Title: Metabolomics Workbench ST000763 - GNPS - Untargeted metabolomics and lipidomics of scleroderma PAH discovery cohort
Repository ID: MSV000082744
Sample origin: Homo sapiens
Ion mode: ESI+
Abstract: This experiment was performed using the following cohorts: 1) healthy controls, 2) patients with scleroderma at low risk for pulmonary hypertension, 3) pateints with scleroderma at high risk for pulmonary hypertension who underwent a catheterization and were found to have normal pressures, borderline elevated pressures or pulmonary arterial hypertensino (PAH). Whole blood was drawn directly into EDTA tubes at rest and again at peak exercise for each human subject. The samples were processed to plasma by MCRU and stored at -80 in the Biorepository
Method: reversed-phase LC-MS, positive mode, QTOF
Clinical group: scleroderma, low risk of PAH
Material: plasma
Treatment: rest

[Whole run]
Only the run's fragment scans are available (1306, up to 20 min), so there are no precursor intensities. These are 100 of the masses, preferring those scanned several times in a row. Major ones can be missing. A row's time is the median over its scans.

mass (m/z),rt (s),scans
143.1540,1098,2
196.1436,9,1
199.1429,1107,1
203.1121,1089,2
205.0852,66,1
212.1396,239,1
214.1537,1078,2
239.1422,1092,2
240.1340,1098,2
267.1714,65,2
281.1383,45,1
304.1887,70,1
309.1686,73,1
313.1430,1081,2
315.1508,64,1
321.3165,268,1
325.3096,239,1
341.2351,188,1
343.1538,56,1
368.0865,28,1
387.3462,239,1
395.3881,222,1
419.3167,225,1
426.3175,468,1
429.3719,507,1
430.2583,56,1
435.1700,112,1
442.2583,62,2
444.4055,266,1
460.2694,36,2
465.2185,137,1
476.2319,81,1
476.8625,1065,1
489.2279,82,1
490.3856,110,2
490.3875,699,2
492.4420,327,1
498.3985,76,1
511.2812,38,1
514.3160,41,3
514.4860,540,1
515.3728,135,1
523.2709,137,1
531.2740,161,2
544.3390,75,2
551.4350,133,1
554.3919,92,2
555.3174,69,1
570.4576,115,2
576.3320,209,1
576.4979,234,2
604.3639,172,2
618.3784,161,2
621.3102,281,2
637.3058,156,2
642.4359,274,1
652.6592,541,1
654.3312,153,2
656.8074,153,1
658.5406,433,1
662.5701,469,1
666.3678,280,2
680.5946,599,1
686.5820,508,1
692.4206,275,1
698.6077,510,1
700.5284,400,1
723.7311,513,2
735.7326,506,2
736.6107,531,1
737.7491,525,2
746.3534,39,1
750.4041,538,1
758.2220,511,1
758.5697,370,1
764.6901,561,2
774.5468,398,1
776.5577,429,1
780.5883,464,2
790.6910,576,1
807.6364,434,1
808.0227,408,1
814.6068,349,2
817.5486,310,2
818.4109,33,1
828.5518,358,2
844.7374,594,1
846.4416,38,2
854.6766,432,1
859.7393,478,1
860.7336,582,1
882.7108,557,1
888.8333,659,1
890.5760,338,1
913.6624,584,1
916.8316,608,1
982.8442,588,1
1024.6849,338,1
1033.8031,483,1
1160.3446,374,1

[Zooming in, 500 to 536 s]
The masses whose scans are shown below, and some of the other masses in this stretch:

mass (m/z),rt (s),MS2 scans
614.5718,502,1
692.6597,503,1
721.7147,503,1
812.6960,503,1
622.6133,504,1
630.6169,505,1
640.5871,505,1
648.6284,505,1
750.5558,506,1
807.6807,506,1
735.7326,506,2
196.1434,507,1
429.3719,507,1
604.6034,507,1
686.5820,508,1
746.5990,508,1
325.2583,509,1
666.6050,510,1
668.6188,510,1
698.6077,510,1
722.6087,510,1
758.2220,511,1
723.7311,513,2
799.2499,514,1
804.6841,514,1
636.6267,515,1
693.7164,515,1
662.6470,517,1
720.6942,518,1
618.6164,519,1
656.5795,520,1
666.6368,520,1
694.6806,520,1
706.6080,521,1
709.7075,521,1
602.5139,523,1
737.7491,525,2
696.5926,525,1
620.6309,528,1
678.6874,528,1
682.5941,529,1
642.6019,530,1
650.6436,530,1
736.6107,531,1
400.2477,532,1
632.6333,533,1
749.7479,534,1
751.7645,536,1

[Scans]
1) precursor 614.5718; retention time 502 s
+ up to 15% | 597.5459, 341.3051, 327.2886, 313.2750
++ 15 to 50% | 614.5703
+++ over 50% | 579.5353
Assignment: Best ion formula, uncertain: C37H76NO5+.
Peaks: 614.5703 precursor; 579.5353 C37H71O4+ (loss of H2O + NH3); 341.3051 C21H41O3+; 327.2886 C20H39O3+; 313.2750 C19H37O3+

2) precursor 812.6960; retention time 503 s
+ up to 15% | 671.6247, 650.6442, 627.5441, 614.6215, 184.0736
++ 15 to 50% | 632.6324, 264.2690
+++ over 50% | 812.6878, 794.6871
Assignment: C48H93NO8, [M+H]+: HexCer 18:1;O2/24:0 or an isomer (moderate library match). (hexosylceramide).
Peaks: 794.6871 C48H92NO7+ (loss of H2O); 632.6324 C42H82NO2+; 264.2690 C18H34N+

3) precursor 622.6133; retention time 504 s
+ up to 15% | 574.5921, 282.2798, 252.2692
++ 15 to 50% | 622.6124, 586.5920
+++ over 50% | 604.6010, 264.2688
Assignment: Level 3: Cer 18:1;O2/22:0 | C40H79NO3 | [M+H]+. Double-bond positions are not determined.
Peaks: 622.6124 precursor; 604.6010 C40H78NO2+ (loss of H2O); 586.5920 C40H76NO+ (loss of 2 H2O); 574.5921 C39H76NO+ (loss of CH4O2); 282.2798 C18H36NO+; 264.2688 C18H34N+; 252.2692 C17H34N+

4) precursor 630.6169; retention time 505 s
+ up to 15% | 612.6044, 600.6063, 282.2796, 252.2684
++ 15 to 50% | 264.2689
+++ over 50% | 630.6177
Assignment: Composition C42H80NO2+; not identified further. Class: Sphingolipids.
Peaks: 630.6177 precursor; 600.6063 C41H78NO+ (loss of CH2O); 282.2796 C18H36NO+; 264.2689 C18H34N+; 252.2684 C17H34N+

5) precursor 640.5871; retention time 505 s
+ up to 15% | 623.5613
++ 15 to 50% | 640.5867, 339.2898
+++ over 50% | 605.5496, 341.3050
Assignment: diacylglycerol; DG 18:0_18:1; C39H74O5; [M+NH4]+.
Peaks: 640.5867 precursor; 623.5613 C39H75O5+ (loss of NH3); 605.5496 C39H73O4+ (loss of H2O + NH3); 341.3050 C21H41O3+; 339.2898 C21H39O3+

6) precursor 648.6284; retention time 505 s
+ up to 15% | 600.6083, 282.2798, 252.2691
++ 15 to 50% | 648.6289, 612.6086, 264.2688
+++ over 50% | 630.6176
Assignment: The fragments point to ceramide: Cer 18:1;O2/24:1, C42H81NO3, [M+H]+.
Peaks: 648.6289 precursor; 630.6176 C42H80NO2+ (loss of H2O); 612.6086 C42H78NO+ (loss of 2 H2O); 600.6083 C41H78NO+ (loss of CH4O2); 282.2798 C18H36NO+; 264.2688 C18H34N+; 252.2691 C17H34N+

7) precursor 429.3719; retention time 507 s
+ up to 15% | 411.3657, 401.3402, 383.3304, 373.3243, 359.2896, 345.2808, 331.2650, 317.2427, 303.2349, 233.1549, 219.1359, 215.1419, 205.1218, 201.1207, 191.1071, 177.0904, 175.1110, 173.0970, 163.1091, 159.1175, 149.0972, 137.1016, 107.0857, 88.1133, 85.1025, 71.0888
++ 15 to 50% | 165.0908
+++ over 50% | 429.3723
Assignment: Composition C29H49O2+; not identified further. Class: Prenol lipids.
Possible structures (probability): 0.12 Cc1c(C)c2c(c(C)c1O)C=CC(C)(CCCC(C)CCCC(C)CCCC(C)C)O2 as [M+H]+; 0.09 Tocopherylquinone, CC1=C(C)C(=O)C(CCC(C)(O)CCCC(C)CCCC(C)CCCC(C)C)=C(C)C1=O as [M+H-H2O]+; 0.04 Cc1c(C)c2c(c(C)c1O)CCC(C)(CCCC(C)CCCC(C)CCCC(C)(C)O)O2 as [M+H-H2O]+; 0.03 13-hydroxy-alpha-tocopherol, Cc1c(C)c2c(c(C)c1O)CCC(C)(CCCC(C)CCCC(C)CCCC(C)CO)O2 as [M+H-H2O]+; 0.72 something else
Peaks: 429.3723 precursor; 401.3402 C27H45O2+ (loss of C2H4); 383.3304 C27H43O+ (loss of C2H6O); 345.2808 C23H37O2+ (loss of C6H12); 331.2650 C22H35O2+ (loss of C7H14); 233.1549 C15H21O2+; 205.1218 C13H17O2+; 191.1071 C12H15O2+; 177.0904 C11H13O2+; 173.0970 C12H13O+; 165.0908 C10H13O2+; 159.1175 C12H15+; 149.0972 C10H13O+; 107.0857 C8H11+

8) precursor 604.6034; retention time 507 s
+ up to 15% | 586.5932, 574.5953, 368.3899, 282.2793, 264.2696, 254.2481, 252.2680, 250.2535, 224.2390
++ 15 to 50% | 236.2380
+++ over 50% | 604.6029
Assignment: Elutes with scan 3, and the two masses fit one molecule, C40H79NO3, as [M+H]+ there and [M+H-H2O]+ here. The ion is then C40H78NO2+.
Peaks: 604.6029 precursor; 586.5932 C40H76NO+ (loss of H2O); 574.5953 C39H76NO+ (loss of CH2O); 282.2793 C18H36NO+; 264.2696 C18H34N+; 254.2481 C16H32NO+; 252.2680 C17H34N+; 250.2535 C17H32N+; 236.2380 C16H30N+

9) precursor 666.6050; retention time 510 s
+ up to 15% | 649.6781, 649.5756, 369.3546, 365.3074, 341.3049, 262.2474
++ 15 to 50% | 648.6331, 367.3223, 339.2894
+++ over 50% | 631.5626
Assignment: The fragments point to diacylglycerol: DG 18:1_20:1, C41H76O5, [M+NH4]+.
Peaks: 649.5756 C41H77O5+ (loss of NH3); 367.3223 C23H43O3+; 365.3074 C23H41O3+; 341.3049 C21H41O3+; 339.2894 C21H39O3+

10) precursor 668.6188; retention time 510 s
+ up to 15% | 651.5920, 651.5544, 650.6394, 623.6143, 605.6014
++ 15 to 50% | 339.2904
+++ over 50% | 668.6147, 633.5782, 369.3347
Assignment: Fragments are those of a diacylglycerol. Mass fits DG 18:1_20:0, C41H78O5, as [M+NH4]+.
Peaks: 668.6147 precursor; 651.5920 C41H79O5+ (loss of NH3); 339.2904 C21H39O3+

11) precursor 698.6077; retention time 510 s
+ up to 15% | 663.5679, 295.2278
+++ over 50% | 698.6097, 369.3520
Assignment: C45H80NO4+; most likely C45H76O4 as [M+NH4]+. No structure assigned. Class: Steroids and steroid derivatives.
Peaks: 698.6097 precursor; 369.3520 C27H45+; 295.2278 C18H31O3+

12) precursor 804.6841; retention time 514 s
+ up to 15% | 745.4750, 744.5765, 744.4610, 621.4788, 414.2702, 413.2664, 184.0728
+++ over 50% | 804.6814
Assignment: Lipid: PC O-38:0 (C46H94NO7P, [M+H]+). Sum composition; the individual chains are not resolved.
Peaks: 804.6814 precursor; 413.2664 C19H42O7P+; 184.0728 C5H15NO4P+

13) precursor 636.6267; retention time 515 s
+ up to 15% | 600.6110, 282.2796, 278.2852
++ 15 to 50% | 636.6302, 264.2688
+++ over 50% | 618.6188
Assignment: C41H82NO3+; most likely C41H81NO3 as [M+H]+. No structure assigned. Class: Sphingolipids.
Peaks: 636.6302 precursor; 618.6188 C41H80NO2+ (loss of H2O); 600.6110 C41H78NO+ (loss of 2 H2O); 278.2852 C19H36N+; 264.2688 C18H34N+

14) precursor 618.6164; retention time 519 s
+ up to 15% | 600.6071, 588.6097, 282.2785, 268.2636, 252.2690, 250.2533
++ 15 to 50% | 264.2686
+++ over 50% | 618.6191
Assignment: Appears at about the same time as scan 13, and the two masses fit one molecule, C41H81NO3, as [M+H]+ there and [M+H-H2O]+ here. The ion is then C41H80NO2+.
Peaks: 618.6191 precursor; 600.6071 C41H78NO+ (loss of H2O); 588.6097 C40H78NO+ (loss of CH2O); 282.2785 C18H36NO+; 264.2686 C18H34N+; 252.2690 C17H34N+; 250.2533 C17H32N+

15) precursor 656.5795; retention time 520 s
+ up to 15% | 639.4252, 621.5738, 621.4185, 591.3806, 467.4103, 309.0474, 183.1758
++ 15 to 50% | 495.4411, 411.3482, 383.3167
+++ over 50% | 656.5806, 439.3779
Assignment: triacylglycerol; TG 36:0; C39H74O6; [M+NH4]+.
Peaks: 656.5806 precursor; 495.4411 C31H59O4+; 467.4103 C29H55O4+; 439.3779 C27H51O4+; 411.3482 C25H47O4+; 383.3167 C23H43O4+

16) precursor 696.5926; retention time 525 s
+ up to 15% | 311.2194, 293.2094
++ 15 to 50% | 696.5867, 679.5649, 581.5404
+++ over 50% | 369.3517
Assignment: Composition C45H78NO4+; not identified further. Class: Steroids and steroid derivatives.
Peaks: 696.5867 precursor; 679.5649 C45H75O4+ (loss of NH3); 369.3517 C27H45+

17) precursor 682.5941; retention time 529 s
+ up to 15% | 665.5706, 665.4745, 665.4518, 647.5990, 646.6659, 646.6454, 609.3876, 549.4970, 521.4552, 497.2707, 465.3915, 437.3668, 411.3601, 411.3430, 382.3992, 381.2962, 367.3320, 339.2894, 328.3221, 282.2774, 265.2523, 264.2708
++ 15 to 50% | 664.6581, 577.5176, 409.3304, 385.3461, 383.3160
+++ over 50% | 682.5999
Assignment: triacylglycerol; TG 38:1; C41H76O6; [M+NH4]+.
Peaks: 682.5999 precursor; 665.5706 C41H77O6+ (loss of NH3); 577.5176 C37H69O4+; 521.4552 C33H61O4+; 409.3304 C25H45O4+; 383.3160 C23H43O4+; 265.2523 C18H33O+

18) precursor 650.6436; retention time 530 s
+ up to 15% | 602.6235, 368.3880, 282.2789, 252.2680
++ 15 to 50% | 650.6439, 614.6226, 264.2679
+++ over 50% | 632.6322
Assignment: Level 3: Cer 18:1;O2/24:0 | C42H83NO3 | [M+H]+.
Peaks: 650.6439 precursor; 632.6322 C42H82NO2+ (loss of H2O); 614.6226 C42H80NO+ (loss of 2 H2O); 602.6235 C41H80NO+ (loss of CH4O2); 282.2789 C18H36NO+; 264.2679 C18H34N+; 252.2680 C17H34N+

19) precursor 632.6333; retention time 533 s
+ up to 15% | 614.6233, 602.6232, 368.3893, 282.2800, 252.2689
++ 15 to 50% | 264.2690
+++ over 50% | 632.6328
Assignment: Appears at about the same time as scan 18, and together they fit one molecule, C42H83NO3, as [M+H]+ there and [M+H-H2O]+ here. That would make the ion C42H82NO2+.
Peaks: 632.6328 precursor; 614.6233 C42H80NO+ (loss of H2O); 602.6232 C41H80NO+ (loss of CH2O); 368.3893 C24H50NO+; 282.2800 C18H36NO+; 264.2690 C18H34N+; 252.2689 C17H34N+

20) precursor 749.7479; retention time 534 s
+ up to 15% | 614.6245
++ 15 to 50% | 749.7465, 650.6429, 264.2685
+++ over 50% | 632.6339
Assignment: Lipid Cer 48:2;O2 (C48H93NO3, [M+NH4]+); chains and positions are not fixed.
Peaks: 749.7465 precursor; 650.6429 C42H84NO3+ (loss of C6H13N); 632.6339 C42H82NO2+; 264.2685 C18H34N+

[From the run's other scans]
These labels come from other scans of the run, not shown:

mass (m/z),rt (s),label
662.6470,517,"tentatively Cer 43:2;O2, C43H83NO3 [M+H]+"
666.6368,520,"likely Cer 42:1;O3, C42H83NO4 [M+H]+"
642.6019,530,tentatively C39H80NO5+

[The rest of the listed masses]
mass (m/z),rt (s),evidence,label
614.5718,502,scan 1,tentatively C37H76NO5+
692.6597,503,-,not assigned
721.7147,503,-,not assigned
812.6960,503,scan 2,"tentatively HexCer 18:1;O2/24:0 or an isomer, C48H93NO8 [M+H]+"
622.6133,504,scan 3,"Cer 18:1;O2/22:0, C40H79NO3 [M+H]+"
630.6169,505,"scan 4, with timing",probably [M+H-H2O]+ of the molecule that gives 648.6284 (Cer 18:1;O2/24:1)
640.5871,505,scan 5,"DG 18:0_18:1, C39H74O5 [M+NH4]+"
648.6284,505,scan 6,"Cer 18:1;O2/24:1, C42H81NO3 [M+H]+"
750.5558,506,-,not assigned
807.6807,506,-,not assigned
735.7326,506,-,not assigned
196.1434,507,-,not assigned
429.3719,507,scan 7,C29H49O2+
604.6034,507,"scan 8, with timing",probably [M+H-H2O]+ of the molecule that gives 622.6133 (Cer 18:1;O2/22:0)
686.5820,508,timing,probably [M+K]+ of the molecule that gives 648.6284 (Cer 18:1;O2/24:1)
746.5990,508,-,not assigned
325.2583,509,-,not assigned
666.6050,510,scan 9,"DG 18:1_20:1, C41H76O5 [M+NH4]+"
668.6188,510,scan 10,"DG 18:1_20:0, C41H78O5 [M+NH4]+"
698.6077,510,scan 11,probably C45H76O4 [M+NH4]+
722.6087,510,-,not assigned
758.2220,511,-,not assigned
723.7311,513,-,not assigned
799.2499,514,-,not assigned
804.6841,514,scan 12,"PC O-38:0, C46H94NO7P [M+H]+"
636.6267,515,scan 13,probably C41H81NO3 [M+H]+
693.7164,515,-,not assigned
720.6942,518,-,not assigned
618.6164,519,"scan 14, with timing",probably [M+H-H2O]+ of the molecule that gives 636.6267 (C41H81NO3)
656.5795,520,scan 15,"TG 36:0, C39H74O6 [M+NH4]+"
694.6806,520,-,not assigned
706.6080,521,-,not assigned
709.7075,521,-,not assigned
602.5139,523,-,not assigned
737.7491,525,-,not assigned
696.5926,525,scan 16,C45H78NO4+
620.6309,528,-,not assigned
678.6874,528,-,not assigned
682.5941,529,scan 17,"TG 38:1, C41H76O6 [M+NH4]+"
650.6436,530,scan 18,"Cer 18:1;O2/24:0, C42H83NO3 [M+H]+"
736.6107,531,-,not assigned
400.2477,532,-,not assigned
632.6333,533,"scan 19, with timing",probably [M+H-H2O]+ of the molecule that gives 650.6436 (Cer 18:1;O2/24:0)
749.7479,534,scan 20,"Cer 48:2;O2, C48H93NO3 [M+NH4]+"
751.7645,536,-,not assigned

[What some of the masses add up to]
- At 504 s, 2 masses probably come from one molecule, Cer 18:1;O2/22:0 (C40H79NO3): 622.6133 [M+H]+ and 604.6034 [M+H-H2O]+.
- At 505 s, 3 masses probably come from one molecule, Cer 18:1;O2/24:1 (C42H81NO3): 648.6284 [M+H]+, 686.5820 [M+K]+ and 630.6169 [M+H-H2O]+.
- At 515 s, 2 masses probably come from one molecule, C41H81NO3: 636.6267 [M+H]+ and 618.6164 [M+H-H2O]+.
- At 530 s, 2 masses probably come from one molecule, Cer 18:1;O2/24:0 (C42H83NO3): 650.6436 [M+H]+ and 632.6333 [M+H-H2O]+.